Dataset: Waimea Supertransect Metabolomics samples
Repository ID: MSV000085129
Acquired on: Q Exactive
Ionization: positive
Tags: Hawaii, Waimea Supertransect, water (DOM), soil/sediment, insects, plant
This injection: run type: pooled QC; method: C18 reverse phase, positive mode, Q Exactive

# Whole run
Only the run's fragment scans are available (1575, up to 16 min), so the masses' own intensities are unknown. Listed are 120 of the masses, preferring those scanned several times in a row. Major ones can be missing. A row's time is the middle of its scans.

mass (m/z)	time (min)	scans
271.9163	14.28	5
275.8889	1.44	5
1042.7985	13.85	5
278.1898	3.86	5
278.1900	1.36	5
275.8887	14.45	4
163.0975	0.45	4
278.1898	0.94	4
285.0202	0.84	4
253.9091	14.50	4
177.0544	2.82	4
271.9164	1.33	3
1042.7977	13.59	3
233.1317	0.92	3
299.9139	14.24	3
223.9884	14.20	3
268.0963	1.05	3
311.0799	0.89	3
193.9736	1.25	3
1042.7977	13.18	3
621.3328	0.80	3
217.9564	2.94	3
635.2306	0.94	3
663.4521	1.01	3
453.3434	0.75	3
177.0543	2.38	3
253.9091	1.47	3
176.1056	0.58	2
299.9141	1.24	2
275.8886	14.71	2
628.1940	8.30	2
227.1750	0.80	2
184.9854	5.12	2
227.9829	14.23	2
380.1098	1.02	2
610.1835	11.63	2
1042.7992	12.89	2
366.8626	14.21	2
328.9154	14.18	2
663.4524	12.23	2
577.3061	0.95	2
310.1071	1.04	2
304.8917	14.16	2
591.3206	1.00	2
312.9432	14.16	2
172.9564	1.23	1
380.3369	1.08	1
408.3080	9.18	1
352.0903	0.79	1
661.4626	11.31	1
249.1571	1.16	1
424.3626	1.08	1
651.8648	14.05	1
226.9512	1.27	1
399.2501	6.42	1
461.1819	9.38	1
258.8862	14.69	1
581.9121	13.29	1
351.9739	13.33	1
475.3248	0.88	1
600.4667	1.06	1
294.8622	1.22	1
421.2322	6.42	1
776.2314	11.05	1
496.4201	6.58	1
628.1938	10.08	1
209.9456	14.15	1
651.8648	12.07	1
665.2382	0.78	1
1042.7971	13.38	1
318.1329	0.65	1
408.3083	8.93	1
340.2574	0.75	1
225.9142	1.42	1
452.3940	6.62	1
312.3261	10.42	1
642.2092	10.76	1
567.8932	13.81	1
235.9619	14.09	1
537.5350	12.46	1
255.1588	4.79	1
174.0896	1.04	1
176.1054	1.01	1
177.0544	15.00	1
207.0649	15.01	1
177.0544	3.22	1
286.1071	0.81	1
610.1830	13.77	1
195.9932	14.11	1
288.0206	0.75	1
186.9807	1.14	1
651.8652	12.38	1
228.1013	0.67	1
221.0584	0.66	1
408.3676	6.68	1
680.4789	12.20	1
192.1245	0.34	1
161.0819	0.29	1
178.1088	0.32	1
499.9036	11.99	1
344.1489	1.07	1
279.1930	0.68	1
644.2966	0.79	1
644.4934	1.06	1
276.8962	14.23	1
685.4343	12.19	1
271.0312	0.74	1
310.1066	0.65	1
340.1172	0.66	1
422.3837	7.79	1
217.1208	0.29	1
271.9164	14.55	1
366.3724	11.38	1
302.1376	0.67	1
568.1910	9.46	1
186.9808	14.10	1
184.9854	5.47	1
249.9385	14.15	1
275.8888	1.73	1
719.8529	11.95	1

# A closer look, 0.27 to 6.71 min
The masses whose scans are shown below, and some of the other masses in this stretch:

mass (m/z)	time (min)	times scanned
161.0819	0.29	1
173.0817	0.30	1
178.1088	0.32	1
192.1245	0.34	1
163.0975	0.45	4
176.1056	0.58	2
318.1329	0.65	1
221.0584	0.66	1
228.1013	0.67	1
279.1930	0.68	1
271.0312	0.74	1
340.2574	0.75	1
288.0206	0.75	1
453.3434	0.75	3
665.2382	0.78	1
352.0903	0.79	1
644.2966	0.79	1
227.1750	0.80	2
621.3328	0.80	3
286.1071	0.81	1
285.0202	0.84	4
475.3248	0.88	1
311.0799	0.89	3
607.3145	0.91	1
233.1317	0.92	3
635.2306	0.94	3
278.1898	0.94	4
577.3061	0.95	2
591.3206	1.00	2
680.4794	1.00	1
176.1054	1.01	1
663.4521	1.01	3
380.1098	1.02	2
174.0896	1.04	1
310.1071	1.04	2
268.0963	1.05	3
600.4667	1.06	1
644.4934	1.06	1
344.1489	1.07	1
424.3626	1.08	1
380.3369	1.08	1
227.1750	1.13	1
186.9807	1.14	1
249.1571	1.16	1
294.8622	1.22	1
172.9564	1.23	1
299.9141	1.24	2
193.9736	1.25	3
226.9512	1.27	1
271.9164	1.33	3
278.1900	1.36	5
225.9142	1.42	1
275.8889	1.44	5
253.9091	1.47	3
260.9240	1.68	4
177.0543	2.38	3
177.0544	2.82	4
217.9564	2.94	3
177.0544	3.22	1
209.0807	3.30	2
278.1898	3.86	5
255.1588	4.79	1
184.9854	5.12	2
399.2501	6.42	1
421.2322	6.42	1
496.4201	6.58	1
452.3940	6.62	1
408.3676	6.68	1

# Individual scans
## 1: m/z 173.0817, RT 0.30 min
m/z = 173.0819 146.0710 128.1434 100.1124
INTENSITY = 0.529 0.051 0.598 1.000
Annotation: Best ion formula, uncertain: C9H9N4+. The call may need more than this one scan. Much of the strong signal is not assigned to this ion.

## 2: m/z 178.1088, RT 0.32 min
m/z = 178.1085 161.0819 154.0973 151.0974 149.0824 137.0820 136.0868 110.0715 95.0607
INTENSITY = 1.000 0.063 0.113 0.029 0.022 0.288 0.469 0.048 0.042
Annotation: Best ion formula, uncertain: C8H12N5+. A better scan would help confirm this. Estimated probability 0.73.
Fragment ions:
- 95.0607 C5H7N2+ (loss of C3H5N3)
- 110.0715 C5H8N3+ (loss of C3H4N2)
- 136.0868 C7H10N3+ (loss of CH2N2)
- 137.0820 C6H9N4+ (loss of C2H3N)
- 149.0824 C7H9N4+ (loss of CH3N)
- 151.0974 C7H11N4+ (loss of HCN)
- 161.0819 C8H9N4+ (loss of NH3)
- 178.1085 C8H12N5+ (precursor)

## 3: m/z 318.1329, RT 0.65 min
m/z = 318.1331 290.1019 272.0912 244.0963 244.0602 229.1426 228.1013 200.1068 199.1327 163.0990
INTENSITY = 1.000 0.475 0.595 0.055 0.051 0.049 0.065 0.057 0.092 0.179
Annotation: Ion C17H20NO5+, likely [M+H]+ of C17H19NO5; structure open. Estimated probability 0.83.
Fragment ions:
- 163.0990 C10H13NO+•
- 200.1068 C13H14NO+ (loss of C4H6O4)
- 228.1013 C14H14NO2+ (loss of C3H6O3)
- 244.0602 C13H10NO4+ (loss of C4H10O)
- 244.0963 C14H14NO3+ (loss of C3H6O2)
- 290.1019 C15H16NO5+ (loss of C2H4)
- 318.1331 C17H20NO5+ (precursor)

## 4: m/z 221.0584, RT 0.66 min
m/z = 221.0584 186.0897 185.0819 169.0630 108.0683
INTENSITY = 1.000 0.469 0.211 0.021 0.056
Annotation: Ion C10H10ClN4+, likely [M+H]+ of C10H9ClN4; structure open. Estimated probability 0.98.
Candidates for C10H9ClN4 [M+H]+, with the chance of each:
- 4-N-(6-chloropyridazin-3-yl)benzene-1,4-diamine, Nc1ccc(Nc2ccc(Cl)nn2)cc1 (15%)
- 4-N-(5-chloropyrimidin-2-yl)benzene-1,4-diamine, Nc1ccc(Nc2ncc(Cl)cn2)cc1 (4%)
- Nc1ccc(Nc2nccc(Cl)n2)cc1 (in silico) (3%)
- none of these (78%)
Fragment ions:
- 108.0683 C6H8N2+•
- 185.0819 C10H9N4+ (loss of HCl)
- 186.0897 C10H10N4+•
- 221.0584 C10H10ClN4+ (precursor)

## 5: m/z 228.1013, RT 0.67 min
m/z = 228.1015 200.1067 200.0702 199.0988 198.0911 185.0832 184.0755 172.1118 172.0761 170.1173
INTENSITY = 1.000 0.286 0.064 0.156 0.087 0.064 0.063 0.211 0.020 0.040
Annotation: Ion C14H14NO2+, likely [M+H]+ of C14H13NO2; structure open. Estimated probability 0.87.
Fragment ions:
- 172.0761 C11H10NO+ (loss of C3H4O)
- 172.1118 C12H14N+ (loss of C2O2)
- 184.0755 C12H10NO+ (loss of C2H4O)
- 185.0832 C12H11NO+•
- 198.0911 C13H12NO+ (loss of CH2O)
- 199.0988 C13H13NO+•
- 200.0702 C12H10NO2+ (loss of C2H4)
- 200.1067 C13H14NO+ (loss of CO)
- 228.1015 C14H14NO2+ (precursor)

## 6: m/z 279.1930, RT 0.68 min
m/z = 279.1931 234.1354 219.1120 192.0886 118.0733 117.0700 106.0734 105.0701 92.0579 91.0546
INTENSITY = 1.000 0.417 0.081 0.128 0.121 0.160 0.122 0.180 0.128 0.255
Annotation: Best ion formula, uncertain: C20H24N+. The selected precursor is its M+1 isotope peak.

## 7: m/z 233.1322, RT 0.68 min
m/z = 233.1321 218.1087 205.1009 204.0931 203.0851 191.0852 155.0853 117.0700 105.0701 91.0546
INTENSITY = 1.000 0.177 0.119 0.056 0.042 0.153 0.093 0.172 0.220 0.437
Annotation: Composition C18H17+; not identified further. Estimated probability 1.00.
Fragment ions:
- 91.0546 C7H7+ (loss of C11H10)
- 105.0701 C8H9+ (loss of C10H8)
- 117.0700 C9H9+ (loss of C9H8)
- 155.0853 C12H11+ (loss of C6H6)
- 191.0852 C15H11+ (loss of C3H6)
- 203.0851 C16H11+ (loss of C2H6)
- 204.0931 C16H12+•
- 205.1009 C16H13+ (loss of C2H4)
- 218.1087 C17H14+•
- 233.1321 C18H17+ (precursor)

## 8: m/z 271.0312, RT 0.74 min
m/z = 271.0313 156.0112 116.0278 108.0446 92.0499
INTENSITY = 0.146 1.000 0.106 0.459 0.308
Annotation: Neutral formula C9H10N4O2S2 ([M+H]+); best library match sulfamethizole, SMILES Cc1nnc(NS(=O)(=O)c2ccc(N)cc2)s1.
Fragment ions:
- 92.0499 C6H6N+ from *c1ccc(N)cc1
- 108.0446 C6H6NO+ (loss of C3H5N3OS2)
- 116.0278 C3H6N3S+ (loss of C6H5NO2S)
- 156.0112 C6H6NO2S+ from *S(=O)(=O)c1ccc(N)cc1
- 271.0313 C9H11N4O2S2+ (precursor)

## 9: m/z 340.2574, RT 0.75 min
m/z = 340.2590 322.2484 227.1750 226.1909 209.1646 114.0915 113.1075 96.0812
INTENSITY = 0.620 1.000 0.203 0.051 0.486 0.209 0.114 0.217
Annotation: Composition C18H34N3O3+; not identified further. Estimated probability 0.99.
Fragment ions:
- 96.0812 C6H10N+
- 113.1075 C6H13N2+
- 114.0915 C6H12NO+
- 209.1646 C12H21N2O+ (loss of C6H13NO2)
- 226.1909 C12H24N3O+ (loss of C6H10O2)
- 227.1750 C12H23N2O2+ (loss of C6H11NO)
- 340.2590 C18H34N3O3+ (precursor)

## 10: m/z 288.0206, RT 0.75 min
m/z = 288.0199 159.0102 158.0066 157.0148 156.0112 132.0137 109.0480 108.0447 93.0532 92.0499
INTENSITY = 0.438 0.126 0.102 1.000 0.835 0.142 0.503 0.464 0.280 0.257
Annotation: Composition C10H11ClN3O3S+; not identified further. Estimated probability 0.92.
Fragment ions:
- 92.0499 C6H6N+ (loss of C4H5ClN2O3S)
- 108.0447 C6H6NO+ (loss of C4H5ClN2O2S)
- 156.0112 C6H6NO2S+ (loss of C4H5ClN2O)
- 159.0102 C4H5N3O2S+•
- 288.0199 C10H11ClN3O3S+ (precursor)

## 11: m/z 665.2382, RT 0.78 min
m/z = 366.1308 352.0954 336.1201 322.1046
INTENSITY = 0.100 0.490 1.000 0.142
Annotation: Candidate ion formulas, none certain: C39H37O10+ 0.15. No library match.

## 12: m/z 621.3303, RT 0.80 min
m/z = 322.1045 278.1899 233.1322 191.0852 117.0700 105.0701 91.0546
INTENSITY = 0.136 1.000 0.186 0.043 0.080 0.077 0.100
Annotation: Candidate ion formulas, none certain: C31H49N4O7S+ 0.22. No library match.

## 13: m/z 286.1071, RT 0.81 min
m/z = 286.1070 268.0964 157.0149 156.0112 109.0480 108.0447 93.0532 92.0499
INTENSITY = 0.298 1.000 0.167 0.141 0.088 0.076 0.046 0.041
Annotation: Tentatively Coumarin 343, O=C(O)c1cc2cc3c4c(c2oc1=O)CCCN4CCC3 (C16H15NO4, [M+H]+). Estimated probability 0.51.
Candidates for C16H15NO4 [M+H]+, with the chance of each:
- Coumarin 343, O=C(O)c1cc2cc3c4c(c2oc1=O)CCCN4CCC3 (51%)
- none of these (49%)
Fragment ions:
- 92.0499 C6H6N+ (loss of C10H10O4)
- 108.0447 C6H6NO+ (loss of C10H10O3)
- 268.0964 C16H14NO3+ (loss of H2O)
- 286.1070 C16H16NO4+ (precursor)

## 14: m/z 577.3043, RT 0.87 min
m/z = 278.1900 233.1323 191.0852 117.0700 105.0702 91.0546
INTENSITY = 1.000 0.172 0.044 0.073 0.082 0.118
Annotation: Candidate ion formulas, none certain: C29H45N4O6S+ 0.37. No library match.

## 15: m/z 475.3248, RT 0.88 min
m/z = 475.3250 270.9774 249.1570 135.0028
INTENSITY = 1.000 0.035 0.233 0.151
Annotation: Composition C24H44N4NaO4+; not identified further. Another ion of the same compound would help confirm this. Estimated probability 0.97.

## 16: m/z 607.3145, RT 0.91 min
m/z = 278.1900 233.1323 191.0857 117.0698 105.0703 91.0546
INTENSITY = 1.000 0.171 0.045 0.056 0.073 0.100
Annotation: Formula: undetermined. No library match.

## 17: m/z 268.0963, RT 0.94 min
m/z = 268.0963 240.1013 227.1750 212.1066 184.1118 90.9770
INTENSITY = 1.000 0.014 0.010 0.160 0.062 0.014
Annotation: Composition C16H14NO3+; not identified further. Estimated probability 1.00.
Fragment ions:
- 184.1118 C13H14N+ (loss of C3O3)
- 212.1066 C14H14NO+ (loss of C2O2)
- 240.1013 C15H14NO2+ (loss of CO)
- 268.0963 C16H14NO3+ (precursor)

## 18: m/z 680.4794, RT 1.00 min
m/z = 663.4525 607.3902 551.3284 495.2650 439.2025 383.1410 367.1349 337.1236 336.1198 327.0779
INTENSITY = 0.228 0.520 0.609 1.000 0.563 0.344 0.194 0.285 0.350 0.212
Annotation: Composition C42H67NO4P+; not identified further.

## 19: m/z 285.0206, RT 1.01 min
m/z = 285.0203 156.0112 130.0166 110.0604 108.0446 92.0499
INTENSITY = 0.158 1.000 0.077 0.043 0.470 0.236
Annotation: Putatively Sulfachloropyridazine (C10H9ClN4O2S, [M+H]+): Nc1ccc(S(=O)(=O)Nc2ccc(Cl)nn2)cc1.
Fragment ions:
- 92.0499 C6H6N+ from *c1ccc(N)cc1
- 108.0446 C6H6NO+ (loss of C4H4ClN3OS)
- 110.0604 C6H8NO+ (loss of C4H2ClN3OS)
- 130.0166 C4H5ClN3+ from *Nc1ccc(Cl)nn1
- 156.0112 C6H6NO2S+ from *S(=O)(=O)c1ccc(N)cc1
- 285.0203 C10H10ClN4O2S+ (precursor)

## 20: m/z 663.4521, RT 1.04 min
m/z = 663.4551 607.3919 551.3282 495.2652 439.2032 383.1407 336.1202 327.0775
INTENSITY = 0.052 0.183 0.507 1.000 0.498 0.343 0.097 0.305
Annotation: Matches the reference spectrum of Tris(2,4-di-tert-butylphenyl)phosphate. Formula C42H63O4P, ion [M+H]+, structure CC(C)(C)c1ccc(OP(=O)(Oc2ccc(C(C)(C)C)cc2C(C)(C)C)Oc2ccc(C(C)(C)C)cc2C(C)(C)C)c(C(C)(C)C)c1.
Fragment ions:
- 383.1407 C22H24O4P+
- 439.2032 C26H32O4P+
- 495.2652 C30H40O4P+ (loss of C12H24)
- 551.3282 C34H48O4P+ (loss of C8H16)
- 607.3919 C38H56O4P+ (loss of C4H8)
- 663.4551 C42H64O4P+ (precursor)

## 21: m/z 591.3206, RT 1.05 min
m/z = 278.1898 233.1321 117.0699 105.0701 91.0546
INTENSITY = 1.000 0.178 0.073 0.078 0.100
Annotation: Best ion formula, uncertain: C38H43N2O4+.

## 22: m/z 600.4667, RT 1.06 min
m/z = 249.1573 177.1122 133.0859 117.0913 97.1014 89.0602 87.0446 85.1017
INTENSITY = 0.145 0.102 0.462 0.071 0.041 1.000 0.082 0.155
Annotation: Ion C30H66NO10+, likely [M+NH4]+ of C30H62O10; structure open. Estimated probability 0.96.
Candidates for C30H62O10 [M+NH4]+, with the chance of each:
- CCCCCCCCCCOCC(C)OCC(C)OCCOCCOCCOCCOCCOCCOCCO (51%)
- Polidocanol, CCCCCCCCCCCCOCCOCCOCCOCCOCCOCCOCCOCCOCCO (3%)
- none of these (46%)
Fragment ions:
- 85.1017 C6H13+
- 87.0446 C4H7O2+
- 89.0602 C4H9O2+
- 97.1014 C7H13+
- 117.0913 C6H13O2+
- 133.0859 C6H13O3+
- 177.1122 C8H17O4+

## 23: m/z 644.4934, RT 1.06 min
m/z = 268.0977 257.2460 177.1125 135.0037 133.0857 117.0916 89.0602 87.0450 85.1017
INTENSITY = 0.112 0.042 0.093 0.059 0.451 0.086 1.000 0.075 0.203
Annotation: Tentatively CCCCCCCCCCCCOCCOCCOCCOCCOCCOCCOCCOCCOCCOCCO or a related isomer (C32H66O11, [M+NH4]+). Estimated probability 0.51.
Candidates for C32H66O11 [M+NH4]+, with the chance of each:
- CCCCCCCCCCCCOCCOCCOCCOCCOCCOCCOCCOCCOCCOCCO (37%)
- none of these (63%)
Fragment ions:
- 85.1017 C6H13+
- 87.0450 C4H7O2+
- 89.0602 C4H9O2+
- 117.0916 C6H13O2+
- 133.0857 C6H13O3+
- 177.1125 C8H17O4+

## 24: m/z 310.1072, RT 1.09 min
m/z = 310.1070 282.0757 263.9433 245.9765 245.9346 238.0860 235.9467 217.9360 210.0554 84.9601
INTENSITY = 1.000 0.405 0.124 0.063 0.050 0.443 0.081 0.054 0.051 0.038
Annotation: Losses from the precursor: C2H4 to 282.0757. Candidate ion formulas, none certain: C18H16NO4+ 0.60. Top candidate: [M+H]+ of C18H15NO4. Assuming C18H16NO4+: assigned product ions: 282.0757 C16H12NO4+, 238.0860 C15H12NO2+, 210.0554 C13H8NO2+. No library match.

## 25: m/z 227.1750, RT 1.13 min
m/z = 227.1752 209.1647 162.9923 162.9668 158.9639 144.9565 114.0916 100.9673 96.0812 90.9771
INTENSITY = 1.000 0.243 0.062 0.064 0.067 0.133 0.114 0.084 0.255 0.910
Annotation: Best ion formula, uncertain: C12H23N2O2+. Another ion of the same compound would help confirm this.

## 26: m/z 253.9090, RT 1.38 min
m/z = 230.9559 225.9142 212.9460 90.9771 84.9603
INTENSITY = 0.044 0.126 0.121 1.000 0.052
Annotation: Reads as inorganic or metal-containing ion. Estimated probability 0.80.

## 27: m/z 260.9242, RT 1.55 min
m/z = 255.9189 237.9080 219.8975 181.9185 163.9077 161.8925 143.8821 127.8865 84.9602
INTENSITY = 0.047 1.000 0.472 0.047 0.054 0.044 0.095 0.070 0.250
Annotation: Reads as inorganic or metal-containing ion. Estimated probability 0.80.

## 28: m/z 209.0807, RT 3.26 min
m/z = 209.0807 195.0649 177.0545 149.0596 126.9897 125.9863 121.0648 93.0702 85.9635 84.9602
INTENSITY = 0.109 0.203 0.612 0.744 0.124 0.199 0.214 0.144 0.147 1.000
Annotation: Composition C11H13O4+; not identified further. Estimated probability 1.00.
Fragment ions:
- 93.0702 C7H9+ (loss of C4H4O4)
- 121.0648 C8H9O+ (loss of C3H4O3)
- 149.0596 C9H9O2+ (loss of C2H4O2)
- 177.0545 C10H9O3+ (loss of CH4O)
- 195.0649 C10H11O4+ (loss of CH2)
- 209.0807 C11H13O4+ (precursor)

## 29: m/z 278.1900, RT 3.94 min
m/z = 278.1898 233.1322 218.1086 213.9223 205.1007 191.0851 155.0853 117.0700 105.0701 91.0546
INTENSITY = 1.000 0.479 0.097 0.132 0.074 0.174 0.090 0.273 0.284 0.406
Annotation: Composition C20H24N+; not identified further. Estimated probability 1.00.
Fragment ions:
- 91.0546 C7H7+ (loss of C13H17N)
- 105.0701 C8H9+ (loss of C12H15N)
- 117.0700 C9H9+ (loss of C11H15N)
- 155.0853 C12H11+ (loss of C8H13N)
- 191.0851 C15H11+ (loss of C5H13N)
- 205.1007 C16H13+ (loss of C4H11N)
- 218.1086 C17H14+•
- 233.1322 C18H17+ (loss of C2H7N)
- 278.1898 C20H24N+ (precursor)

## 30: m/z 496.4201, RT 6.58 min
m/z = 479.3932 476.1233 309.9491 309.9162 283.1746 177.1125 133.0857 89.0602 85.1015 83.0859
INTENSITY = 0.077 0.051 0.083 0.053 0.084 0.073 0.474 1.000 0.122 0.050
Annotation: Tentatively 3,6,9,12,15,18-Hexaoxadotriacontan-1-ol, CCCCCCCCCCCCCCOCCOCCOCCOCCOCCOCCO or a related isomer (C26H54O7, [M+NH4]+). Estimated probability 0.56.
Fragment ions:
- 83.0859 C6H11+
- 85.1015 C6H13+
- 283.1746 C12H27O7+

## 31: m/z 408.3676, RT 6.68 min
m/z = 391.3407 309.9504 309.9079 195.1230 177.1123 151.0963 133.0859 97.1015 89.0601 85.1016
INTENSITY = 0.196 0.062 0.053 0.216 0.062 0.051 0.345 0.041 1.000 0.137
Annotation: Tentatively 2-[2-[2-(2-tetradecoxyethoxy)ethoxy]ethoxy]ethanol, CCCCCCCCCCCCCCOCCOCCOCCOCCO or a related isomer (C22H46O5, [M+NH4]+). Estimated probability 0.51. Likely class: Organooxygen compounds.
Candidates for C22H46O5 [M+NH4]+, with the chance of each:
- 2-[2-[2-(2-tetradecoxyethoxy)ethoxy]ethoxy]ethanol, CCCCCCCCCCCCCCOCCOCCOCCOCCO (37%)
- none of these (63%)
Fragment ions:
- 85.1016 C6H13+
- 97.1015 C7H13+
- 151.0963 C6H15O4+
- 195.1230 C8H19O5+

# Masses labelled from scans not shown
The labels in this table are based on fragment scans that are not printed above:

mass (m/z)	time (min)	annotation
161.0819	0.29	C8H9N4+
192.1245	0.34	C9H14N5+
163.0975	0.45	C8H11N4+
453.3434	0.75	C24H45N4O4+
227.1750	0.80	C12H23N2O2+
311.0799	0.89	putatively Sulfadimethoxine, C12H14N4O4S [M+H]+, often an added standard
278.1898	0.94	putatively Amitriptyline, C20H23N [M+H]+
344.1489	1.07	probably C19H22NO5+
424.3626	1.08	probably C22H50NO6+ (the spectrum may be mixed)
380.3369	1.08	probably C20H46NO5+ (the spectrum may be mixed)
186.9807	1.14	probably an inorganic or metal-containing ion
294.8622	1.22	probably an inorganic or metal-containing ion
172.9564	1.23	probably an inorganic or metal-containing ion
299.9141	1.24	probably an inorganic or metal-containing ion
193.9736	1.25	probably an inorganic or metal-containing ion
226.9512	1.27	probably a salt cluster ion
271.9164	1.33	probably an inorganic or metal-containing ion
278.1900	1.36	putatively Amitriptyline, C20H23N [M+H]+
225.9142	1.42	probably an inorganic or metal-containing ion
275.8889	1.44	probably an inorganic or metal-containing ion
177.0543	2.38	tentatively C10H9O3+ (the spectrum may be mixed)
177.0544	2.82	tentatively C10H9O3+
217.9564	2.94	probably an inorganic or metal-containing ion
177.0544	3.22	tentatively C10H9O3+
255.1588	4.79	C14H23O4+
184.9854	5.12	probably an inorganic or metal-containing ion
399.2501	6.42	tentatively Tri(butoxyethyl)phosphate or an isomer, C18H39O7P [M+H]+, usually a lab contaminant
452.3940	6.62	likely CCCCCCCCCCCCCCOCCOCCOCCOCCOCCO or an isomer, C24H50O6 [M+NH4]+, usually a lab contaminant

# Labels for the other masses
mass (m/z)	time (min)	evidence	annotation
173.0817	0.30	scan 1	tentatively C9H9N4+ (the spectrum may be mixed)
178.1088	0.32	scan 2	tentatively C8H12N5+
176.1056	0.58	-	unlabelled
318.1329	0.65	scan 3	probably C17H19NO5 [M+H]+
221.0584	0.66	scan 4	probably C10H9ClN4 [M+H]+
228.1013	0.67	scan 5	probably C14H13NO2 [M+H]+
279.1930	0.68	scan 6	perhaps an isotope peak of C20H24N+
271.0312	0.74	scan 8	putatively sulfamethizole, C9H10N4O2S2 [M+H]+, often an added standard
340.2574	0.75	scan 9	C18H34N3O3+
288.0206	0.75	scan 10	C10H11ClN3O3S+
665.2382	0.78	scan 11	unlabelled
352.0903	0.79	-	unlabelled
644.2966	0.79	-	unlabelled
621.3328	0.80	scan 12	unlabelled
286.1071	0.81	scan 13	tentatively Coumarin 343, C16H15NO4 [M+H]+, usually a lab contaminant
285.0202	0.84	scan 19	putatively Sulfachloropyridazine, C10H9ClN4O2S [M+H]+, often an added standard
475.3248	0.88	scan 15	probably C24H44N4NaO4+
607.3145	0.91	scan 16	unlabelled
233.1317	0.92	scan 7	C18H17+
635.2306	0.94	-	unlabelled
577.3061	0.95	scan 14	unlabelled
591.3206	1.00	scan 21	tentatively C38H43N2O4+
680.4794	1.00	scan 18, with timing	probably [M+NH4]+ of the molecule that gives 663.4521 (putatively Tris(2,4-di-tert-butylphenyl)phosphate), usually a lab contaminant
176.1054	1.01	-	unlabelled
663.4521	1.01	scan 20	putatively Tris(2,4-di-tert-butylphenyl)phosphate, C42H63O4P [M+H]+, usually a lab contaminant
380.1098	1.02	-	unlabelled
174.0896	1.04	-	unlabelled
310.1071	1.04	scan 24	unlabelled
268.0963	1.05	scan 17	C16H14NO3+
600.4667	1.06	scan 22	probably C30H62O10 [M+NH4]+
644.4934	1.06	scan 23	tentatively CCCCCCCCCCCCOCCOCCOCCOCCOCCOCCOCCOCCOCCOCCO or an isomer, C32H66O11 [M+NH4]+, usually a lab contaminant
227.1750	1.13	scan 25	tentatively C12H23N2O2+
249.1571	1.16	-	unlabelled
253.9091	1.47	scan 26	probably an inorganic or metal-containing ion
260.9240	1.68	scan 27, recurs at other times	probably an inorganic or metal-containing ion (perhaps background, or a peak's tail)
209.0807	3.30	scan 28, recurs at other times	C11H13O4+ (perhaps background, or a peak's tail)
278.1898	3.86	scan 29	C20H24N+
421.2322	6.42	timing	probably [M+Na]+ of the molecule that gives 399.2501 (tentatively Tri(butoxyethyl)phosphate or an isomer), usually a lab contaminant
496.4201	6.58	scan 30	tentatively 3,6,9,12,15,18-Hexaoxadotriacontan-1-ol or an isomer, C26H54O7 [M+NH4]+, usually a lab contaminant
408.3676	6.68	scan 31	tentatively 2-[2-[2-(2-tetradecoxyethoxy)ethoxy]ethoxy]ethanol or an isomer, C22H46O5 [M+NH4]+, usually a lab contaminant

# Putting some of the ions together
- At 1.01 min, 2 masses probably come from one molecule, putatively Tris(2,4-di-tert-butylphenyl)phosphate (C42H63O4P), usually a lab contaminant: 663.4521 [M+H]+ and 680.4794 [M+NH4]+.
- At 6.42 min, 2 masses probably come from one molecule, tentatively Tri(butoxyethyl)phosphate or an isomer (C18H39O7P), usually a lab contaminant: 399.2501 [M+H]+ and 421.2322 [M+Na]+.